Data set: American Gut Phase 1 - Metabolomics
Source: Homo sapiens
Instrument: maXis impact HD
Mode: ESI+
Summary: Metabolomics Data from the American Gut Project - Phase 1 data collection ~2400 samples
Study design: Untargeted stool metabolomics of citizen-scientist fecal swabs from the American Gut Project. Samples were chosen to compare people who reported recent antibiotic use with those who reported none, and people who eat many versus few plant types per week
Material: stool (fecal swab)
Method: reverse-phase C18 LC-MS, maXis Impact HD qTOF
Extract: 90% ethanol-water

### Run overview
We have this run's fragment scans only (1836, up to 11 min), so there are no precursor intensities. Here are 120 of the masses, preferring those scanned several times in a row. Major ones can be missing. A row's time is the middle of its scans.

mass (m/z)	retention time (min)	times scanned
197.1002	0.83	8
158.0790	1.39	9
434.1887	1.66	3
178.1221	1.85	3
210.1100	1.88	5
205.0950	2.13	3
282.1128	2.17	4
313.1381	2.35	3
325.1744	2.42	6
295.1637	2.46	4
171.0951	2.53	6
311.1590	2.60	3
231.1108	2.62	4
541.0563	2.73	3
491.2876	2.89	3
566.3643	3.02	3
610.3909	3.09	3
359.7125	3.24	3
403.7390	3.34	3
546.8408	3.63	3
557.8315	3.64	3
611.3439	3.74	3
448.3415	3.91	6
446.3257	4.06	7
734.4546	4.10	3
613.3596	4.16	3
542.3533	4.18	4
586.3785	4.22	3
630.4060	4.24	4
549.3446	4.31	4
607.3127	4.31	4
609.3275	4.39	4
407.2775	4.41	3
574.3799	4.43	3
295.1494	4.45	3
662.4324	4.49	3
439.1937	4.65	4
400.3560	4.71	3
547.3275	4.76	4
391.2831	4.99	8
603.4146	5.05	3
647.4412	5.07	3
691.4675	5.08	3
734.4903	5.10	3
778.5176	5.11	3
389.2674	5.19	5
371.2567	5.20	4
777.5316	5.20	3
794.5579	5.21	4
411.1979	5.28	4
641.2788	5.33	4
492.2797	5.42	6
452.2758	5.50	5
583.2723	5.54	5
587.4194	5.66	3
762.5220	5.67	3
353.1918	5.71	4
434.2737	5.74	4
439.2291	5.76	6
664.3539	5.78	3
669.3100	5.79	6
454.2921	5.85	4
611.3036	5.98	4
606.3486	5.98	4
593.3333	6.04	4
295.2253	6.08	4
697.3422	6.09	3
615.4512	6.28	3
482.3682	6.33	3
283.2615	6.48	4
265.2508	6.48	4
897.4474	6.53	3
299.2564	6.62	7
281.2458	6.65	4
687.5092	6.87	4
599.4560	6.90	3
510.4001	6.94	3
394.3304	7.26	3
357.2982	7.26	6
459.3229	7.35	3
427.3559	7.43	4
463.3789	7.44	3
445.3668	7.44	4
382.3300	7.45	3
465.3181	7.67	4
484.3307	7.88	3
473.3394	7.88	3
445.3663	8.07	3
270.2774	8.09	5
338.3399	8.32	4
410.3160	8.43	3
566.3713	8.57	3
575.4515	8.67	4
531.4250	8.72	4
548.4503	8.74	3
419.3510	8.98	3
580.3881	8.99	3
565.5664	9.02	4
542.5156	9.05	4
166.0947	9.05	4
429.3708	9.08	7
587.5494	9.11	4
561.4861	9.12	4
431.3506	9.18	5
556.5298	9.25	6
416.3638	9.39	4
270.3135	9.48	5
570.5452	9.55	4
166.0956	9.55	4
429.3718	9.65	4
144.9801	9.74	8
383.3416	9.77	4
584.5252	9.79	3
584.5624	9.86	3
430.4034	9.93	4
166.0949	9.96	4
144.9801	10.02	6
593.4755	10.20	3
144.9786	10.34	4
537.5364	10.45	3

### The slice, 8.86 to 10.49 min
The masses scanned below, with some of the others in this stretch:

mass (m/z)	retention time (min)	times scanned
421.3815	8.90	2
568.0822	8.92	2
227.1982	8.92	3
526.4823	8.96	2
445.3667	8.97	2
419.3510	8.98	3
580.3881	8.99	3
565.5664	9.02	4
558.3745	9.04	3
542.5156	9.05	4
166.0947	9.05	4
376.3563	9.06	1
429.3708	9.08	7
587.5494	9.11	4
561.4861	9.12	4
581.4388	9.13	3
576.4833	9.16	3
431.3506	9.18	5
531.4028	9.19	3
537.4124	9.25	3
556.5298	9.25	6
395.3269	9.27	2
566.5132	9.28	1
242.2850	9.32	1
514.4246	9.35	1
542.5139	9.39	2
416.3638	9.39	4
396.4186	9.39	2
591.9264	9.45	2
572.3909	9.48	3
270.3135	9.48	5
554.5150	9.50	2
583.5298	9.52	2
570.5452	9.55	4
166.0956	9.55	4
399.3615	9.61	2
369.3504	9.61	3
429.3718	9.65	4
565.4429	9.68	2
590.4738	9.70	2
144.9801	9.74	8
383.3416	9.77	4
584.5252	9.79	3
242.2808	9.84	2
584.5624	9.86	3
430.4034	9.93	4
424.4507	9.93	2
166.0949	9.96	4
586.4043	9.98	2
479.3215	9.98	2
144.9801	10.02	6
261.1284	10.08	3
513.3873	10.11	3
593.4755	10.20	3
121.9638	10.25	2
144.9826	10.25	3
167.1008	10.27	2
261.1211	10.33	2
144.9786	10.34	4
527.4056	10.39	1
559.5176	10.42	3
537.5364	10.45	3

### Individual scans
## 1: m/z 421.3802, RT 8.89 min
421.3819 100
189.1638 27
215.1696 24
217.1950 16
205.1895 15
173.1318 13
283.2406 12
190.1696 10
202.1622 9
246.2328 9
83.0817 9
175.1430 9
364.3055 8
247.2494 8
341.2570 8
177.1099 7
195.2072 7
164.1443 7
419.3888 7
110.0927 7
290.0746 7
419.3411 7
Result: Best ion formula, uncertain: C31H49+. This scan alone may not settle the call.

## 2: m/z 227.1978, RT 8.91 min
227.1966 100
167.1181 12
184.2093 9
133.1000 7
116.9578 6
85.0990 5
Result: Best ion formula, uncertain: C14H27O2+. This scan alone may not settle the call.

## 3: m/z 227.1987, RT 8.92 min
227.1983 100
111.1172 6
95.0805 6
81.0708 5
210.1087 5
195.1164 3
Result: Best ion formula, uncertain: C14H27O2+. This scan alone may not settle the call.

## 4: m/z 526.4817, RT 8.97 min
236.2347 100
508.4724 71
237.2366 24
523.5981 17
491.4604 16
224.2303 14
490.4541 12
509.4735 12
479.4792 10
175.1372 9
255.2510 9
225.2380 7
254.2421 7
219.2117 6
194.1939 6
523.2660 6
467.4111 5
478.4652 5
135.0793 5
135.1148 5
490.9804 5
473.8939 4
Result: Ion formula C32H64NO4+; adduct and structure open. Confidence 1.00.
Annotated peaks: 135.0793 = C9H11O+; 135.1148 = C10H15+; 236.2347 = C16H30N+; 490.4541 = C32H60NO2+ (2 H2O lost); 508.4724 = C32H62NO3+ (H2O lost)

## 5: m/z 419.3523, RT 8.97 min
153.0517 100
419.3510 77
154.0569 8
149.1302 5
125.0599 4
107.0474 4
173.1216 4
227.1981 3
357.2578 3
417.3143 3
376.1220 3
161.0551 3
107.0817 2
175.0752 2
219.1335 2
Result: C27H47O3+; most likely C27H46O3 as [M+H]+. No structure assigned. Confidence 0.88.
Chance of each structure for C27H46O3 [M+H]+: CCCCCCCCCCCCCCCCCCCCC1=CC(=O)C=C(OC)C1=O (in silico) (0.08); COc1c(O)cc(O)cc1CCC(C)CCCC(C)CCCC(C)CCC=C(C)C (0.04); none of these (0.88)
Annotated peaks: 149.1302 = C11H17+; 153.0517 = C8H9O3+; 419.3510 = precursor

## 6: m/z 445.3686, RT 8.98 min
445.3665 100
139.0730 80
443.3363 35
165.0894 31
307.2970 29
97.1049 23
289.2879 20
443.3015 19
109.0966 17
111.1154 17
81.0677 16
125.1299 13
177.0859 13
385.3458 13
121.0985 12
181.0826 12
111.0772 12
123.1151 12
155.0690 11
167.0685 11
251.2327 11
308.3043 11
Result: Best ion formula, uncertain: C29H49O3+. This scan alone may not settle the call. Confidence 0.87.
Annotated peaks: 81.0677 = C6H9+; 111.1154 = C8H15+; 121.0985 = C9H13+; 123.1151 = C9H15+; 125.1299 = C9H17+; 139.0730 = C8H11O2+; 155.0690 = C8H11O3+; 165.0894 = C10H13O2+; 167.0685 = C9H11O3+; 181.0826 = C10H13O3+; 251.2327 = C17H31O+; 289.2879 = C21H37+; 307.2970 = C21H39O+; 385.3458 = C27H45O+ (C2H4O2 lost); 445.3665 = precursor

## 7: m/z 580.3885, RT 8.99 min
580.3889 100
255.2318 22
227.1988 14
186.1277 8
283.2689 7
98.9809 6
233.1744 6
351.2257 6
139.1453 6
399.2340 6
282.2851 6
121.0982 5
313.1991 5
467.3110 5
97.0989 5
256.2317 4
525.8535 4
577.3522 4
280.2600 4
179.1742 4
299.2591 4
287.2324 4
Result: Best ion formula, uncertain: C29H59NO8P+. This scan alone may not settle the call. Confidence 0.69.
Annotated peaks: 97.0989 = C7H13+; 139.1453 = C10H19+; 186.1277 = C13H16N+; 227.1988 = C14H27O2+; 255.2318 = C16H31O2+; 280.2600 = C18H34NO+; 287.2324 = C20H31O+; 313.1991 = C17H29O5+; 351.2257 = C17H36O5P+; 467.3110 = C23H48O7P+; 580.3889 = precursor

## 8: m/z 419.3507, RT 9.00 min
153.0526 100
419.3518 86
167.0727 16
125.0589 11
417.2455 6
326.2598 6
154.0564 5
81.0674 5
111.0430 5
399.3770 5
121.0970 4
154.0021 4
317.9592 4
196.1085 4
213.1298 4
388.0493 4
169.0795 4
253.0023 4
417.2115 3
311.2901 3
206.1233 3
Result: C27H47O3+; most likely C27H46O3 as [M+H]+. No structure assigned. This scan alone may not settle the call. Confidence 0.71.
Annotated peaks: 81.0674 = C6H9+; 111.0430 = C6H7O2+; 125.0589 = C7H9O2+; 153.0526 = C8H9O3+; 419.3518 = precursor

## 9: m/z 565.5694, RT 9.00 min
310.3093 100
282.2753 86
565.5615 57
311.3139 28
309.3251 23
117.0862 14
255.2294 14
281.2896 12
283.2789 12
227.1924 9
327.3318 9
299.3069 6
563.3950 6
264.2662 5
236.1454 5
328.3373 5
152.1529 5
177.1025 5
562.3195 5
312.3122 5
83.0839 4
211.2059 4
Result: Tentatively N-[2-(hexadecanoylamino)ethyl]octadecanamide, CCCCCCCCCCCCCCCCCC(=O)NCCNC(=O)CCCCCCCCCCCCCCC or a related isomer (C36H72N2O2, [M+H]+). This scan alone may not settle the call. Confidence 0.69.
Annotated peaks: 83.0839 = C6H11+; 255.2294 = C16H31O2+; 264.2662 = C18H34N+; 281.2896 = C18H37N2+; 282.2753 = C18H36NO+; 309.3251 = C20H41N2+; 310.3093 = C20H40NO+; 327.3318 = C20H43N2O+; 565.5615 = precursor

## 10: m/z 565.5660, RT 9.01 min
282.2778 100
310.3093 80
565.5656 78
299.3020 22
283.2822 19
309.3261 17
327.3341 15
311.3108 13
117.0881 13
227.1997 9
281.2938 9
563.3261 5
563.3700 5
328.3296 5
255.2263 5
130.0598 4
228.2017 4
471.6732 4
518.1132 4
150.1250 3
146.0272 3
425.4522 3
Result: [M+H]+ of C36H72N2O2; probably N-[2-(hexadecanoylamino)ethyl]octadecanamide, CCCCCCCCCCCCCCCCCC(=O)NCCNC(=O)CCCCCCCCCCCCCCC or a near isomer. Confidence 0.71.
Annotated peaks: 227.1997 = C14H27O2+; 281.2938 = C18H37N2+; 282.2778 = C18H36NO+; 299.3020 = C18H39N2O+; 309.3261 = C20H41N2+; 310.3093 = C20H40NO+; 327.3341 = C20H43N2O+; 565.5656 = precursor

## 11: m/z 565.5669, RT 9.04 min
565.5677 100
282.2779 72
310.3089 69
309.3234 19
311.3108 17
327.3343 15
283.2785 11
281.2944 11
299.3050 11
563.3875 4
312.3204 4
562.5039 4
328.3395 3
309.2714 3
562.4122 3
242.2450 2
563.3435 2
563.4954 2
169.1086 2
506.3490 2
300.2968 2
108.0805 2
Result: Tentative formulas, best first: C36H73N2O2+ 0.19.

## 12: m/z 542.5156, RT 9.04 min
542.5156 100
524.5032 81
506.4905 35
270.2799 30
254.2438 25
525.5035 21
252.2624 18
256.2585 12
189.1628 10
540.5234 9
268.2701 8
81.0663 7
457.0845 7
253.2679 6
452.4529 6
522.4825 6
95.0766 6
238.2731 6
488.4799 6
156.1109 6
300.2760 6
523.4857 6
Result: Neutral losses: H2O to 524.5032, 2 H2O to 506.4905.

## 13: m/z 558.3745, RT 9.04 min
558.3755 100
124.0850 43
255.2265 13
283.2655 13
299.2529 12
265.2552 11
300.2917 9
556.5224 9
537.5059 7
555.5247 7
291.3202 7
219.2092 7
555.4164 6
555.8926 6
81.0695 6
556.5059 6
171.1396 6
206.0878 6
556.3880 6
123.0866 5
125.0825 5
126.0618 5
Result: Small ions: 81.0695 C6H9+.

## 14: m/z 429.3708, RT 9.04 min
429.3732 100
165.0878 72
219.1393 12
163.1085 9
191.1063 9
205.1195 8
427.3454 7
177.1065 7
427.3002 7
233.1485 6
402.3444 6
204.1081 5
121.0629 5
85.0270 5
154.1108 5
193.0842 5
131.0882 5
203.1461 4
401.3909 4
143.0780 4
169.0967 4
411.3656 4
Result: Best ion formula, uncertain: C29H49O2+. Confidence 0.63.
Annotated peaks: 85.0270 = C4H5O2+; 121.0629 = C8H9O+; 163.1085 = C11H15O+; 165.0878 = C10H13O2+; 191.1063 = C12H15O2+; 205.1195 = C13H17O2+; 429.3732 = precursor

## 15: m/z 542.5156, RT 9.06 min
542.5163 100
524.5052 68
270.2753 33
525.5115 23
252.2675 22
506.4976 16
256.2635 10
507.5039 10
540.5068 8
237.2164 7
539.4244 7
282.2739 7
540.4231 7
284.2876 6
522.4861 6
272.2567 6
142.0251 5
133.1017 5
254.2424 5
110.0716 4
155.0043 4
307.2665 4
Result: Neutral losses: H2O to 524.5052.

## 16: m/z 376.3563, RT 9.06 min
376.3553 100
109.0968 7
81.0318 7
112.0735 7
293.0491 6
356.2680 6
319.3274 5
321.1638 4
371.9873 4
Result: Best ion formula, uncertain: C25H46NO+. This scan alone may not settle the call.

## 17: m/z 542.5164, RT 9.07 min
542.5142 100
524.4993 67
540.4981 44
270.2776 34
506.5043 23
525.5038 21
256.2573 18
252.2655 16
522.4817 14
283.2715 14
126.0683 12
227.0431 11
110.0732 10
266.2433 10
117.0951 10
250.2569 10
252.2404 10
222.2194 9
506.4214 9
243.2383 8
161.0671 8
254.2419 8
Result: Ion formula C33H68NO4+; adduct and structure open. This scan alone may not settle the call.

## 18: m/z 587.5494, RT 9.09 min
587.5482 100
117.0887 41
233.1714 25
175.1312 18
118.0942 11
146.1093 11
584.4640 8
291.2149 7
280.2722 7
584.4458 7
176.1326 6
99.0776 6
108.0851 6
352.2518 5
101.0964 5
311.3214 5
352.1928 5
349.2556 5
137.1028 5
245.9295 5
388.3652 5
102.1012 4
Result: Best ion formula, uncertain: C36H72N2NaO2+. Another ion of the same compound would help confirm this. Confidence 0.76.
Annotated peaks: 101.0964 = C6H13O+; 117.0887 = C6H13O2+; 137.1028 = C6H14N2Na+; 587.5482 = precursor

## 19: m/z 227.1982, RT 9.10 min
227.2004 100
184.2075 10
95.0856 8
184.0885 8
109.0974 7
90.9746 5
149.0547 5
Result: Best ion formula, uncertain: C14H27O2+. This scan alone may not settle the call.

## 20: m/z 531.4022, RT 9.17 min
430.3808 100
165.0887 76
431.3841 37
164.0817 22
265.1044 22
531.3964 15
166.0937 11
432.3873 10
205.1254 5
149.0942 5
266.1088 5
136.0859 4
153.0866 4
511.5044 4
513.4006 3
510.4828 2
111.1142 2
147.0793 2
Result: [M+H]+ of C33H54O5: vitamin e succinate, Cc1c(C)c2c(c(C)c1OC(=O)CCC(=O)O)CCC(C)(CCCC(C)CCCC(C)CCCC(C)C)O2, or an isomer much like it. Confidence 0.91.
Annotated peaks: 149.0942 = C10H13O+; 165.0887 = C10H13O2+; 265.1044 = C14H17O5+; 531.3964 = precursor

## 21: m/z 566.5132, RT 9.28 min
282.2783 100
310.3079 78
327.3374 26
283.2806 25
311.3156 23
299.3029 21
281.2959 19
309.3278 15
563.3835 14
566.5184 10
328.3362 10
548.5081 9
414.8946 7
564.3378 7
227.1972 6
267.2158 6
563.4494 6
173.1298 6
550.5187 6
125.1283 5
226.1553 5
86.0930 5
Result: Best ion formula, uncertain: C35H68NO4+. This scan alone may not settle the call. Confidence 0.83.
Annotated peaks: 173.1298 = C13H17+; 226.1553 = C16H20N+; 227.1972 = C14H27O2+; 282.2783 = C18H36NO+; 310.3079 = C20H40NO+

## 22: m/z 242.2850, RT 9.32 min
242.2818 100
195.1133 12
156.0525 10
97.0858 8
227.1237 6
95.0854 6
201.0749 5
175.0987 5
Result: Best ion formula, uncertain: C16H36N+. This scan alone may not settle the call.

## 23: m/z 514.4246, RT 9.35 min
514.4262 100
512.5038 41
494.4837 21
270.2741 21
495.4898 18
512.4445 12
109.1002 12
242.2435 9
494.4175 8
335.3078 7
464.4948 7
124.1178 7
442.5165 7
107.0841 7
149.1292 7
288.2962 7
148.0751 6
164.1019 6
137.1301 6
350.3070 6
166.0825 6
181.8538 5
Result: Neutral losses: HF to 494.4175. Small ions: 109.1002 C8H13+.

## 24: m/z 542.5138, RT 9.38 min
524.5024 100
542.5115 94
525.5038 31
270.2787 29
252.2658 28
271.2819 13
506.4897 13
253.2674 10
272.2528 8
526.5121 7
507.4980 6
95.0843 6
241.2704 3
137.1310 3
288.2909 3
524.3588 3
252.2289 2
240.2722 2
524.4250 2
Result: C33H68NO4+; most likely C33H67NO4 as [M+H]+. No structure assigned. Confidence 0.98.
Annotated peaks: 95.0843 = C7H11+; 252.2658 = C17H34N+; 270.2787 = C17H36NO+; 506.4897 = C33H64NO2+ (2 H2O lost); 524.5024 = C33H66NO3+ (H2O lost); 542.5115 = precursor

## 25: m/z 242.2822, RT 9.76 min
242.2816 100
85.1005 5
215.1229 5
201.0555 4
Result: Ion formula C16H36N+; adduct and structure open.

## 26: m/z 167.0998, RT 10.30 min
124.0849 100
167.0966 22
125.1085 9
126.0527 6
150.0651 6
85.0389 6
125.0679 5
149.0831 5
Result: C8H12N3O+; most likely C8H11N3O as [M+H]+. No structure assigned. What was isolated is the M+1 isotope of that ion. Confidence 0.74.

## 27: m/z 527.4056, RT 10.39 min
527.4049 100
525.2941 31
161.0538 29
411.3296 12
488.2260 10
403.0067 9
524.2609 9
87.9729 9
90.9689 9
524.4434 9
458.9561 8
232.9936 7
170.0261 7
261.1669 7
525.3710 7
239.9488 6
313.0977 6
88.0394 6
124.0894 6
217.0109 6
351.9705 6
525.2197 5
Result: Best ion formula, uncertain: C34H55O4+. Another ion of the same compound would help confirm this.

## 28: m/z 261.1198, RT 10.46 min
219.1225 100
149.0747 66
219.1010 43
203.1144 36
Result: C14H17N2O3+; most likely C14H16N2O3 as [M+H]+. No structure assigned. This scan alone may not settle the call. Confidence 0.78.
Annotated peaks: 203.1144 = C12H15N2O+ (C2H2O2 lost); 219.1010 = C13H15O3+ (CH2N2 lost)

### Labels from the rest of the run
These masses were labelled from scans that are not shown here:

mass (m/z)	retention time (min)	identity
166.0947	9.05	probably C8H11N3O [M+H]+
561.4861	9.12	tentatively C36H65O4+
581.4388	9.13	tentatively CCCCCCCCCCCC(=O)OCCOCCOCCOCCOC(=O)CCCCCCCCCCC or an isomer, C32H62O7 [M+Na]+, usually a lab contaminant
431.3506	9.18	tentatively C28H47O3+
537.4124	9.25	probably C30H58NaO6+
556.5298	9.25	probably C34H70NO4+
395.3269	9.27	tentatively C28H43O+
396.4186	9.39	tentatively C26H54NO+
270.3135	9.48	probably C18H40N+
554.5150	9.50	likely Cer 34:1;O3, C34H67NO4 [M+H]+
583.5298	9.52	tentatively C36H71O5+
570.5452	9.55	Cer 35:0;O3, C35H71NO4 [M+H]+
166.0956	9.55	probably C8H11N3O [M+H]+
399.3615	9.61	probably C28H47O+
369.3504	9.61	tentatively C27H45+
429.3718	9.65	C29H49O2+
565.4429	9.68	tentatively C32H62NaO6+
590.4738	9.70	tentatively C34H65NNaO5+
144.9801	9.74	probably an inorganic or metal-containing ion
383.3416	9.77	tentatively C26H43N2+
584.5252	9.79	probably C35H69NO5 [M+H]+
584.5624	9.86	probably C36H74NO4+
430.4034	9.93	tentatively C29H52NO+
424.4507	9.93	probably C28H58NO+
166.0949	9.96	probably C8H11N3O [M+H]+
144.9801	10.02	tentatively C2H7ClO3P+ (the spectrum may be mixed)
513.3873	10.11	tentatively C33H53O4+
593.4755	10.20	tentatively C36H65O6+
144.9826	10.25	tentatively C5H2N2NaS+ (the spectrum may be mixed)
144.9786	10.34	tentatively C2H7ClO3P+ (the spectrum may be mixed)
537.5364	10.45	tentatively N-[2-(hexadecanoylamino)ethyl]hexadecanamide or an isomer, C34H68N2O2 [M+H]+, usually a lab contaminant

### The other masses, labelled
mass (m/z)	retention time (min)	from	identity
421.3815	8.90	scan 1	tentatively C31H49+
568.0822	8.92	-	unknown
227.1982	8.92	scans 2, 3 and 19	tentatively C14H27O2+
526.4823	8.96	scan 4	C32H64NO4+
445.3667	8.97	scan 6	tentatively C29H49O3+
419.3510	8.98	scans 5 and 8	probably C27H46O3 [M+H]+
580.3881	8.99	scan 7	tentatively C29H59NO8P+
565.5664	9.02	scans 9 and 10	likely N-[2-(hexadecanoylamino)ethyl]octadecanamide or an isomer, C36H72N2O2 [M+H]+, usually a lab contaminant
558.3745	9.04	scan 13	unknown
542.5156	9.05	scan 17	probably C33H68NO4+
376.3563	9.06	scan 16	tentatively C25H46NO+
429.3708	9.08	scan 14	tentatively C29H49O2+
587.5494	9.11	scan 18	tentatively C36H72N2NaO2+
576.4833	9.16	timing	probably [M+NH4]+ of the molecule that gives 581.4388 (C32H62O7), usually a lab contaminant
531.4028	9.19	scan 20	vitamin e succinate or an isomer, C33H54O5 [M+H]+
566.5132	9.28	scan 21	tentatively C35H68NO4+
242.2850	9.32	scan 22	tentatively C16H36N+
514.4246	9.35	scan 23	unknown
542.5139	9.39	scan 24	probably C33H67NO4 [M+H]+
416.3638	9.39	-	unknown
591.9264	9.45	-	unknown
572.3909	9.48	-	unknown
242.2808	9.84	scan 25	probably C16H36N+
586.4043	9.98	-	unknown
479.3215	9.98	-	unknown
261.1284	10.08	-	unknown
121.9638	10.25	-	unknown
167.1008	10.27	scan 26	perhaps an isotope peak of C8H12N3O+
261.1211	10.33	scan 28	probably C14H16N2O3 [M+H]+
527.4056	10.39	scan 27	tentatively C34H55O4+
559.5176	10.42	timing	probably [M+Na]+ of the molecule that gives 537.5364 (tentatively N-[2-(hexadecanoylamino)ethyl]hexadecanamide or an isomer), usually a lab contaminant

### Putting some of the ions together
- At 9.13 min, 2 masses probably come from one molecule, tentatively CCCCCCCCCCCC(=O)OCCOCCOCCOCCOC(=O)CCCCCCCCCCC or an isomer (C32H62O7), usually a lab contaminant: 581.4388 [M+Na]+ and 576.4833 [M+NH4]+.
- At 10.45 min, 2 masses probably come from one molecule, tentatively N-[2-(hexadecanoylamino)ethyl]hexadecanamide or an isomer (C34H68N2O2), usually a lab contaminant: 537.5364 [M+H]+ and 559.5176 [M+Na]+.